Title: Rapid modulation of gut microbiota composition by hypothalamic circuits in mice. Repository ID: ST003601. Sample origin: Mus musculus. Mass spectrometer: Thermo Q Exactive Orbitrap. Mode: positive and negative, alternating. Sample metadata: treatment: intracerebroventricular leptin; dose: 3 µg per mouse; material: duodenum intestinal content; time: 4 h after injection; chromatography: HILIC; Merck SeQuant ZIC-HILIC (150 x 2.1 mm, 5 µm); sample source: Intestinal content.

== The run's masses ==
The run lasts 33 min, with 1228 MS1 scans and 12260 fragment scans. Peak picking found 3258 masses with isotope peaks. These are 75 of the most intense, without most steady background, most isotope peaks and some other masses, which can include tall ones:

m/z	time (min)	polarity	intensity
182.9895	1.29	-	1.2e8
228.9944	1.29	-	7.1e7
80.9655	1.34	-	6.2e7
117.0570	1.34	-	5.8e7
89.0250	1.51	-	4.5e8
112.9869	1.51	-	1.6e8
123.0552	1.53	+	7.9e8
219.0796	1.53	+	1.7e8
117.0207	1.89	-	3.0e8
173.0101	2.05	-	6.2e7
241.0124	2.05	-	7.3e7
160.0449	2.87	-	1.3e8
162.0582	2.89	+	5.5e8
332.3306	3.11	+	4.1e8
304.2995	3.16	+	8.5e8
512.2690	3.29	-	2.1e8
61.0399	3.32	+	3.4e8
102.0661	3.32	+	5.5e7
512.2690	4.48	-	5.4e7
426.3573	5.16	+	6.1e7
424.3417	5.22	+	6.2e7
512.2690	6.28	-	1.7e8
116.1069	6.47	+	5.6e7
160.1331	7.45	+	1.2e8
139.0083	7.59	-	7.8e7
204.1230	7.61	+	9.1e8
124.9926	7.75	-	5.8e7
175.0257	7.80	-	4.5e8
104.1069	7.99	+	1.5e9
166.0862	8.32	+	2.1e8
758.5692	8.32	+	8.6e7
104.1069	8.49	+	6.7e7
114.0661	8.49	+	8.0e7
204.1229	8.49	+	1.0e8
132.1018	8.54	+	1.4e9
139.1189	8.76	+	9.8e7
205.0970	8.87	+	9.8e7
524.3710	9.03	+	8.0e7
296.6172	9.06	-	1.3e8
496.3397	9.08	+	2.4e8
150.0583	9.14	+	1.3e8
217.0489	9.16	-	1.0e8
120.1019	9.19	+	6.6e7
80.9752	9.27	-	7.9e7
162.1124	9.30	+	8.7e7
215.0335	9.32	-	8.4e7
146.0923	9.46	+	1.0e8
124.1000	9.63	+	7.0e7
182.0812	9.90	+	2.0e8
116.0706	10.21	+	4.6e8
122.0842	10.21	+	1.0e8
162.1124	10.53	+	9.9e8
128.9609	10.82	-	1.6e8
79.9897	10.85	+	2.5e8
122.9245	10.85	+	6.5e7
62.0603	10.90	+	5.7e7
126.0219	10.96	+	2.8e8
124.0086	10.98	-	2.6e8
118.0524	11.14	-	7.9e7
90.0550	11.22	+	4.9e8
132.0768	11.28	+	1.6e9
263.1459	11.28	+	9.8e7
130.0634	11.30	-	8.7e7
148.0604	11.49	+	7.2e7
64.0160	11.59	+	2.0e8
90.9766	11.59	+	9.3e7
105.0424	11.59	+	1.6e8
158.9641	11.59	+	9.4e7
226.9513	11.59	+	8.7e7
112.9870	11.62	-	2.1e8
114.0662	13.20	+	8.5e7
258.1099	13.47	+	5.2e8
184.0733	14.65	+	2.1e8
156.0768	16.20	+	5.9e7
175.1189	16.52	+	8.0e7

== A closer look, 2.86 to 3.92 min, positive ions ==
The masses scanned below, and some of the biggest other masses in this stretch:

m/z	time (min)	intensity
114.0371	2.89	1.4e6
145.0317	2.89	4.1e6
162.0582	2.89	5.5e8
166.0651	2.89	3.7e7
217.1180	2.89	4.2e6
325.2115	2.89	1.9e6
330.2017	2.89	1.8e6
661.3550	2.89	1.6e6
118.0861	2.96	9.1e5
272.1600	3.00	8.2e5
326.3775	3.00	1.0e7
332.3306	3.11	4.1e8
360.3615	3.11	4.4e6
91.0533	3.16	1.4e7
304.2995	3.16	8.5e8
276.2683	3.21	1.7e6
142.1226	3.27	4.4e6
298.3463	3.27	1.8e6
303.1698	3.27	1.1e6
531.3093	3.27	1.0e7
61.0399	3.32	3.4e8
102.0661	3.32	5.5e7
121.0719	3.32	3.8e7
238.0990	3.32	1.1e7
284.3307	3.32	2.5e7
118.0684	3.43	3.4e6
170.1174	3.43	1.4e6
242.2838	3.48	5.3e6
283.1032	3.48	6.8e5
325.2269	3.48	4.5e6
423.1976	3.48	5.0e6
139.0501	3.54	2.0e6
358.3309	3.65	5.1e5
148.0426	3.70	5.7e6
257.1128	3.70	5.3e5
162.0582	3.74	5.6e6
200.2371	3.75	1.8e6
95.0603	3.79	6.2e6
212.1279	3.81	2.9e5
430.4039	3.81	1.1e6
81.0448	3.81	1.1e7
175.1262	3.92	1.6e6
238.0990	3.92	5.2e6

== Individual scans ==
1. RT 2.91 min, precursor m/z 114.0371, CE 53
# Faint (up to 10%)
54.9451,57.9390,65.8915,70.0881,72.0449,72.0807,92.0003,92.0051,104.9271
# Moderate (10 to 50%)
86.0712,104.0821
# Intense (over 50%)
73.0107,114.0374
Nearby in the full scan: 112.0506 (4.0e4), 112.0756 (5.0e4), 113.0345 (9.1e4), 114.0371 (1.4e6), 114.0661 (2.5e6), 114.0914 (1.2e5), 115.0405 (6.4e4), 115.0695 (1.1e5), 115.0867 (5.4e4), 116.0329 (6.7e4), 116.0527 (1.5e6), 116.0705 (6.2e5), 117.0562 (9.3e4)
Composition C5H8NS+; not identified further.
Peak assignments:
- m/z 73.0107 C3H5S+ (loss of C2H3N)
- m/z 114.0374 C5H8NS+ precursor

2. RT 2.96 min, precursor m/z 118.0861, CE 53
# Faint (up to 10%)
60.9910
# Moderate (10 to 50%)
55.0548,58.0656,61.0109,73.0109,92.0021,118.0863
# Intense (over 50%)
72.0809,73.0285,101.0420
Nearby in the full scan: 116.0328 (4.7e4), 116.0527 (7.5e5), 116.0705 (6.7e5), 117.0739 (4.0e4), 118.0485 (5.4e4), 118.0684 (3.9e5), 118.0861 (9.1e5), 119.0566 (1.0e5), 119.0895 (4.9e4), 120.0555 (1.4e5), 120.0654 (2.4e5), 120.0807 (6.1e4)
Composition C5H12NO2+; not identified further. Class: Carboxylic acids and derivatives.
Peak assignments:
- m/z 55.0548 C4H7+ (loss of CH5NO2)
- m/z 58.0656 C3H8N+ (loss of C2H4O2)
- m/z 72.0809 C4H10N+ (loss of CH2O2)
- m/z 73.0285 C3H5O2+ (loss of C2H7N)
- m/z 118.0863 C5H12NO2+ precursor

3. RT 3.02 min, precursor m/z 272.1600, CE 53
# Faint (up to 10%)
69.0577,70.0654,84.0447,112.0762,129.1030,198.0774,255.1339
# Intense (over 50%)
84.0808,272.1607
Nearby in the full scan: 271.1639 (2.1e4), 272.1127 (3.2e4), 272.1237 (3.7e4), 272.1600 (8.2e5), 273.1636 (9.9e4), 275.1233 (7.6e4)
Level 4: C12H21N3O4 | [M+H]+.
Peak assignments:
- m/z 70.0654 C4H8N+
- m/z 84.0447 C4H6NO+
- m/z 84.0808 C5H10N+
- m/z 112.0762 C6H10NO+
- m/z 129.1030 C6H13N2O+
- m/z 255.1339 C12H19N2O4+ (loss of NH3)
- m/z 272.1607 C12H22N3O4+ precursor

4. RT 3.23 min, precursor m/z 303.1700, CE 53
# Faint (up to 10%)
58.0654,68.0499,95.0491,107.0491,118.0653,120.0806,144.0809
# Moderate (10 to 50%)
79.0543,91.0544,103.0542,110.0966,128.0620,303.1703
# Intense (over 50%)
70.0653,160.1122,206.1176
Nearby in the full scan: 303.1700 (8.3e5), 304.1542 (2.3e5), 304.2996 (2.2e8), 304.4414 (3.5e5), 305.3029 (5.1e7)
C17H23N2O3+; most likely C17H22N2O3 as [M+H]+. No structure assigned.
Peak assignments:
- m/z 58.0654 C3H8N+
- m/z 68.0499 C4H6N+
- m/z 70.0653 C4H8N+
- m/z 79.0543 C6H7+
- m/z 91.0544 C7H7+
- m/z 95.0491 C6H7O+
- m/z 103.0542 C8H7+
- m/z 107.0491 C7H7O+
- m/z 110.0966 C7H12N+
- m/z 118.0653 C8H8N+
- m/z 120.0806 C8H10N+
- m/z 128.0620 C10H8+•
- m/z 144.0809 C10H10N+
- m/z 160.1122 C11H14N+
- m/z 206.1176 C12H16NO2+ (loss of C5H7NO)
- m/z 303.1703 C17H23N2O3+ precursor
Ranked candidates for C17H22N2O3 [M+H]+:
- CC1(C)N2CCCC2C(=O)N1C(Cc1ccccc1)C(=O)O (in silico), p=0.19
- other, p=0.81

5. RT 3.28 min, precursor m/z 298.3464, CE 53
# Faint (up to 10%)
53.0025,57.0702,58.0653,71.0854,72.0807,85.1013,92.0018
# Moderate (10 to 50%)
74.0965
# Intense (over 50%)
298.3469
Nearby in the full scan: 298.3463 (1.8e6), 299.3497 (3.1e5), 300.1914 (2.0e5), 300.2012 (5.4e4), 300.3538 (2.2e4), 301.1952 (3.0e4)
Composition C20H44N+; not identified further.
Peak assignments:
- m/z 57.0702 C4H9+
- m/z 58.0653 C3H8N+
- m/z 71.0854 C5H11+
- m/z 72.0807 C4H10N+
- m/z 74.0965 C4H12N+
- m/z 85.1013 C6H13+
- m/z 298.3469 C20H44N+ precursor

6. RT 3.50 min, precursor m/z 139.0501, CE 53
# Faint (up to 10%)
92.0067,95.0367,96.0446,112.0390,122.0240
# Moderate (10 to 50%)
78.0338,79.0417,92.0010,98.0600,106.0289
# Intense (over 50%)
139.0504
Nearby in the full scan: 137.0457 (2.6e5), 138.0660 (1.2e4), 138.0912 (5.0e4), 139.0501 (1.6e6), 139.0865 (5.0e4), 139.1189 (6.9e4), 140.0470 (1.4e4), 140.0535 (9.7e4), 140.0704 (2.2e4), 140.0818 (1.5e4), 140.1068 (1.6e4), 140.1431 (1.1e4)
Composition C6H7N2O2+; not identified further. Class: Pyridines and derivatives.
Peak assignments:
- m/z 78.0338 C5H4N+ (loss of CH3NO2)
- m/z 79.0417 C5H5N+•
- m/z 92.0010 C4N2O+•
- m/z 95.0367 C5H5NO+•
- m/z 96.0446 C5H6NO+ (loss of HNCO)
- m/z 112.0390 C5H6NO2+ (loss of HCN)
- m/z 122.0240 C6H4NO2+ (loss of NH3)
- m/z 139.0504 C6H7N2O2+ precursor

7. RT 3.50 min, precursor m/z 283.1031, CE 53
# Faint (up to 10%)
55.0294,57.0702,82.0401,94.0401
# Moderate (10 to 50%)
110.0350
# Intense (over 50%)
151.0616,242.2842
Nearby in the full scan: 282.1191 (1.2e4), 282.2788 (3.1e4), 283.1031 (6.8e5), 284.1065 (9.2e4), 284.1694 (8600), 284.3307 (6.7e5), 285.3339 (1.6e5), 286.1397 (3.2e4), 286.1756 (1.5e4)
[M+H]+ of C11H14N4O5; best candidate, uncertain: 1-Methylinosine, Cn1cnc2c(ncn2C2OC(CO)C(O)C2O)c1=O.
Peak assignments:
- m/z 55.0294 C2H3N2+
- m/z 57.0702 C4H9+
- m/z 82.0401 C3H4N3+
- m/z 94.0401 C4H4N3+
- m/z 110.0350 C4H4N3O+
- m/z 151.0616 C6H7N4O+
Ranked candidates for C11H14N4O5 [M+H]+:
- 1-Methylinosine, Cn1cnc2c(ncn2C2OC(CO)C(O)C2O)c1=O, p=0.50
- 6-O-methylinosine, COc1ncnc2c1ncn2C1OC(CO)C(O)C1O, p=0.10
- other, p=0.40

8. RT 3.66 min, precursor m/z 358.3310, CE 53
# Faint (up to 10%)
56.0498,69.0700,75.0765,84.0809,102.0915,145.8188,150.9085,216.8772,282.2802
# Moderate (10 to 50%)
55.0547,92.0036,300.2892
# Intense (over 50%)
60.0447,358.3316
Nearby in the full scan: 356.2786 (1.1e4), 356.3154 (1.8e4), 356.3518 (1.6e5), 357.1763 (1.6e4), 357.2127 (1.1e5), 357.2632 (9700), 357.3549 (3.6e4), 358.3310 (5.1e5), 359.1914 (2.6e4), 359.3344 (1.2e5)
C21H44NO3+; most likely C21H43NO3 as [M+H]+. No structure assigned.
Peak assignments:
- m/z 55.0547 C4H7+
- m/z 56.0498 C3H6N+
- m/z 60.0447 C2H6NO+
- m/z 69.0700 C5H9+
- m/z 84.0809 C5H10N+
- m/z 102.0915 C5H12NO+
- m/z 282.2802 C18H36NO+ (loss of C3H8O2)
- m/z 300.2892 C18H38NO2+ (loss of C3H6O)
- m/z 358.3316 C21H44NO3+ precursor

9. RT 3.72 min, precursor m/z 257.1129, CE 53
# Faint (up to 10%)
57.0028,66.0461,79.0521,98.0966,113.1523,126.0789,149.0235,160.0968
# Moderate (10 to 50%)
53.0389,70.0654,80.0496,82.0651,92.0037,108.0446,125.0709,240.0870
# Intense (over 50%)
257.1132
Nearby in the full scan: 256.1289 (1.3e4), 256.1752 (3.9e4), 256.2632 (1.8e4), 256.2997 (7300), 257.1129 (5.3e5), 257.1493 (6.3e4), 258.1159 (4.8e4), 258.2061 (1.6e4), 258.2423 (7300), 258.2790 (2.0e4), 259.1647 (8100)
C11H17N2O5+; most likely C11H16N2O5 as [M+H]+. No structure assigned.
Peak assignments:
- m/z 53.0389 C4H5+
- m/z 70.0654 C4H8N+
- m/z 80.0496 C5H6N+
- m/z 82.0651 C5H8N+
- m/z 98.0966 C6H12N+
- m/z 108.0446 C6H6NO+
- m/z 125.0709 C6H9N2O+
- m/z 149.0235 C8H5O3+
- m/z 160.0968 C7H14NO3+ (loss of C4H3NO2)
- m/z 240.0870 C11H14NO5+ (loss of NH3)
- m/z 257.1132 C11H17N2O5+ precursor
Ranked candidates for C11H16N2O5 [M+H]+:
- 1-(beta-Ribofuranosyl)-1,4-dihydronicotinamide, NC(=O)C1=CN(C2OC(CO)C(O)C2O)C=CC1, p=0.41
- other, p=0.59

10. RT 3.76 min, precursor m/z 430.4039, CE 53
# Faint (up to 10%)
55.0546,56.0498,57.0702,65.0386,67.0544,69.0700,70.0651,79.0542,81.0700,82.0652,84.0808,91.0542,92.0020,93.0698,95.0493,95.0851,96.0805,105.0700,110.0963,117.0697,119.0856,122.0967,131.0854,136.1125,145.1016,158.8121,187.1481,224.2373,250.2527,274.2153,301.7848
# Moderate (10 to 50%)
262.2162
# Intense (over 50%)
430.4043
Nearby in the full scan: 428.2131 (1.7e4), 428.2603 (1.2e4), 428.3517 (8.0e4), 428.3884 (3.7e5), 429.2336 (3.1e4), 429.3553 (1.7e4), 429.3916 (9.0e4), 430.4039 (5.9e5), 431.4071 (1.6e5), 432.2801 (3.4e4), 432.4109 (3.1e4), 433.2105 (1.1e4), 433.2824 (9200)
Formula C29H51NO ([M+H]+), rings plus double bonds: 5. No structure assigned.
Peak assignments:
- m/z 55.0546 C4H7+
- m/z 56.0498 C3H6N+
- m/z 57.0702 C4H9+
- m/z 65.0386 C5H5+
- m/z 67.0544 C5H7+
- m/z 69.0700 C5H9+
- m/z 70.0651 C4H8N+
- m/z 79.0542 C6H7+
- m/z 81.0700 C6H9+
- m/z 82.0652 C5H8N+
- m/z 84.0808 C5H10N+
- m/z 91.0542 C7H7+
- m/z 93.0698 C7H9+
- m/z 95.0493 C6H7O+
- m/z 95.0851 C7H11+
- m/z 96.0805 C6H10N+
- m/z 105.0700 C8H9+
- m/z 110.0963 C7H12N+
- m/z 117.0697 C9H9+
- m/z 119.0856 C9H11+
- m/z 122.0967 C8H12N+
- m/z 131.0854 C10H11+
- m/z 136.1125 C9H14N+
- m/z 145.1016 C11H13+
- m/z 187.1481 C14H19+
- m/z 224.2373 C15H30N+
- m/z 250.2527 C17H32N+
- m/z 262.2162 C17H28NO+
- m/z 430.4043 C29H52NO+ precursor

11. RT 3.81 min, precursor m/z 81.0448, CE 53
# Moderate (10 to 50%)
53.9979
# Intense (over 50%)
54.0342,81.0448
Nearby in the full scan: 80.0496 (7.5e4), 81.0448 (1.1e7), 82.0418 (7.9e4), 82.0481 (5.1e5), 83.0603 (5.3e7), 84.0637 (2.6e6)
C4H5N2+; most likely C4H4N2 as [M+H]+. No structure assigned.
Peak assignments:
- m/z 54.0342 C3H4N+ (loss of HCN)
- m/z 81.0448 C4H5N2+ precursor

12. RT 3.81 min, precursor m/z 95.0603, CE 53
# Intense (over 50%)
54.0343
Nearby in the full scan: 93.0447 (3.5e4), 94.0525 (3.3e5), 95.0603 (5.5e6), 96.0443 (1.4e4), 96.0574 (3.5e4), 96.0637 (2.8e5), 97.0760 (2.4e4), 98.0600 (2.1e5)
Composition C5H7N2+; not identified further.
Peak assignments:
- m/z 54.0343 C3H4N+ (loss of C2H3N)

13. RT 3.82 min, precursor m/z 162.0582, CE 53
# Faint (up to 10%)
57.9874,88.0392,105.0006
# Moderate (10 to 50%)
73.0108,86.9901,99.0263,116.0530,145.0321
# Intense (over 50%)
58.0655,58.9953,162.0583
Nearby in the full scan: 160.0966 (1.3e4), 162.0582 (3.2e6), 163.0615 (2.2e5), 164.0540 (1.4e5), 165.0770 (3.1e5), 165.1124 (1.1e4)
C6H12NO2S+; most likely C6H11NO2S as [M+H]+. No structure assigned.
Peak assignments:
- m/z 58.0655 C3H8N+
- m/z 58.9953 C2H3S+
- m/z 73.0108 C3H5S+ (loss of C3H7NO2)
- m/z 86.9901 C3H3OS+ (loss of C3H9NO)
- m/z 88.0392 C3H6NO2+ (loss of C3H6S)
- m/z 99.0263 C5H7S+ (loss of CH5NO2)
- m/z 105.0006 C3H5O2S+ (loss of C3H7N)
- m/z 116.0530 C5H10NS+ (loss of CH2O2)
- m/z 145.0321 C6H9O2S+ (loss of NH3)
- m/z 162.0583 C6H12NO2S+ precursor
Ranked candidates for C6H11NO2S [M+H]+:
- CC1(C)NC(C(=O)O)CS1, p=0.29
- 2-ethyl-1,3-thiazolidine-4-carboxylic acid, CCC1NC(C(=O)O)CS1, p=0.24
- 6-methylthiomorpholine-3-carboxylic acid, CC1CNC(C(=O)O)CS1, p=0.04
- other, p=0.43

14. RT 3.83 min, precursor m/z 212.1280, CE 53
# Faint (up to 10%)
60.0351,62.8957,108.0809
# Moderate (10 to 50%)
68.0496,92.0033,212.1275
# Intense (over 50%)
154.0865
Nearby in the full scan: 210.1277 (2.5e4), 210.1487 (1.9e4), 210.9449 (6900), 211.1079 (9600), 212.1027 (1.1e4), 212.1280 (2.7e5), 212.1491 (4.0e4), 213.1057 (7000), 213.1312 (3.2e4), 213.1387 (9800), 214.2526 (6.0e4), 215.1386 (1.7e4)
Composition C11H18NO3+; not identified further.
Peak assignments:
- m/z 68.0496 C4H6N+
- m/z 108.0809 C7H10N+
- m/z 154.0865 C8H12NO2+ (loss of C3H6O)
- m/z 212.1275 C11H18NO3+ precursor

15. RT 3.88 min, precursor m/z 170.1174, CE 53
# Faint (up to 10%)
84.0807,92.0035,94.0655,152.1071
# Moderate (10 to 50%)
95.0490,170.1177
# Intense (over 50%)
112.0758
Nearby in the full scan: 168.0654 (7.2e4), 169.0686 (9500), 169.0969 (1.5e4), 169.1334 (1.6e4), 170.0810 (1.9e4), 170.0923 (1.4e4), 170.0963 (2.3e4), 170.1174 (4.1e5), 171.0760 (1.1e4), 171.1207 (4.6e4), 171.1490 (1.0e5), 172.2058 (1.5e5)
Composition C9H16NO2+; not identified further.
Peak assignments:
- m/z 84.0807 C5H10N+ (loss of C4H6O2)
- m/z 94.0655 C6H8N+ (loss of C3H8O2)
- m/z 95.0490 C6H7O+ (loss of C3H9NO)
- m/z 112.0758 C6H10NO+ (loss of C3H6O)
- m/z 152.1071 C9H14NO+ (loss of H2O)
- m/z 170.1177 C9H16NO2+ precursor

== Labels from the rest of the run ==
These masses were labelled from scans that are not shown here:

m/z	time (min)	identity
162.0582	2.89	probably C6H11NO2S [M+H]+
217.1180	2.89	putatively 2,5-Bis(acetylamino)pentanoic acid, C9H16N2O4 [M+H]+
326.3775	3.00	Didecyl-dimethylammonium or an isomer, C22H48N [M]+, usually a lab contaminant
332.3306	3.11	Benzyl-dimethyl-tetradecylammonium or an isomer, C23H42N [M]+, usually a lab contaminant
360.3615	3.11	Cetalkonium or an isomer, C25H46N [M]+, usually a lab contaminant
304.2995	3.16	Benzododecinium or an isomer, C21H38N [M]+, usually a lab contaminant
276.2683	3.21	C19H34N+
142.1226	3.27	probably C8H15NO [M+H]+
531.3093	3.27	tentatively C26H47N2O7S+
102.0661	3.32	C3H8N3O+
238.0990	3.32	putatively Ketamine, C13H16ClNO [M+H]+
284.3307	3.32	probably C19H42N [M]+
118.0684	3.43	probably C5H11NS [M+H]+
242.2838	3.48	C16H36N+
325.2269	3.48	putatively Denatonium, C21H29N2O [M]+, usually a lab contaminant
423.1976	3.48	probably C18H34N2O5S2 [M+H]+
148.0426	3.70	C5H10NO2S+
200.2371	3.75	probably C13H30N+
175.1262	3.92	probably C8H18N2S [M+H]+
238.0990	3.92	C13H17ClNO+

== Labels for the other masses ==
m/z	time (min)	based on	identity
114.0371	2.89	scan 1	C5H8NS+
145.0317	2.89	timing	probably [M+H-NH3]+ of the molecule that gives 162.0582 (C6H11NO2S)
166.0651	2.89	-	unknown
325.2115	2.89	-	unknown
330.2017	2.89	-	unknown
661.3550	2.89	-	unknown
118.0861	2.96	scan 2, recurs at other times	C5H12NO2+ (perhaps background, or a peak's tail)
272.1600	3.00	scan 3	probably C12H21N3O4 [M+H]+
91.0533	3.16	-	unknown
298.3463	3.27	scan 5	C20H44N+
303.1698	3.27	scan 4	probably C17H22N2O3 [M+H]+
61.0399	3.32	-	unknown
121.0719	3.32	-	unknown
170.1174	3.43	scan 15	C9H16NO2+
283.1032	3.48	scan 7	tentatively 1-Methylinosine, C11H14N4O5 [M+H]+
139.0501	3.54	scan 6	C6H7N2O2+
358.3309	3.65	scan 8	probably C21H43NO3 [M+H]+
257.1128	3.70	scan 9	probably C11H16N2O5 [M+H]+
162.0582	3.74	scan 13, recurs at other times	probably C6H11NO2S [M+H]+ (perhaps background, or a peak's tail)
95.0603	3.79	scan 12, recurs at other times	C5H7N2+ (perhaps background, or a peak's tail)
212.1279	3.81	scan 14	C11H18NO3+
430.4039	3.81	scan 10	probably C29H51NO [M+H]+
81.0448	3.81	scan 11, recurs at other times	probably C4H4N2 [M+H]+ (perhaps background, or a peak's tail)

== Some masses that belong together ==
- At 2.89 min, 2 masses probably come from one molecule, C6H11NO2S: 162.0582 [M+H]+ and 145.0317 [M+H-NH3]+.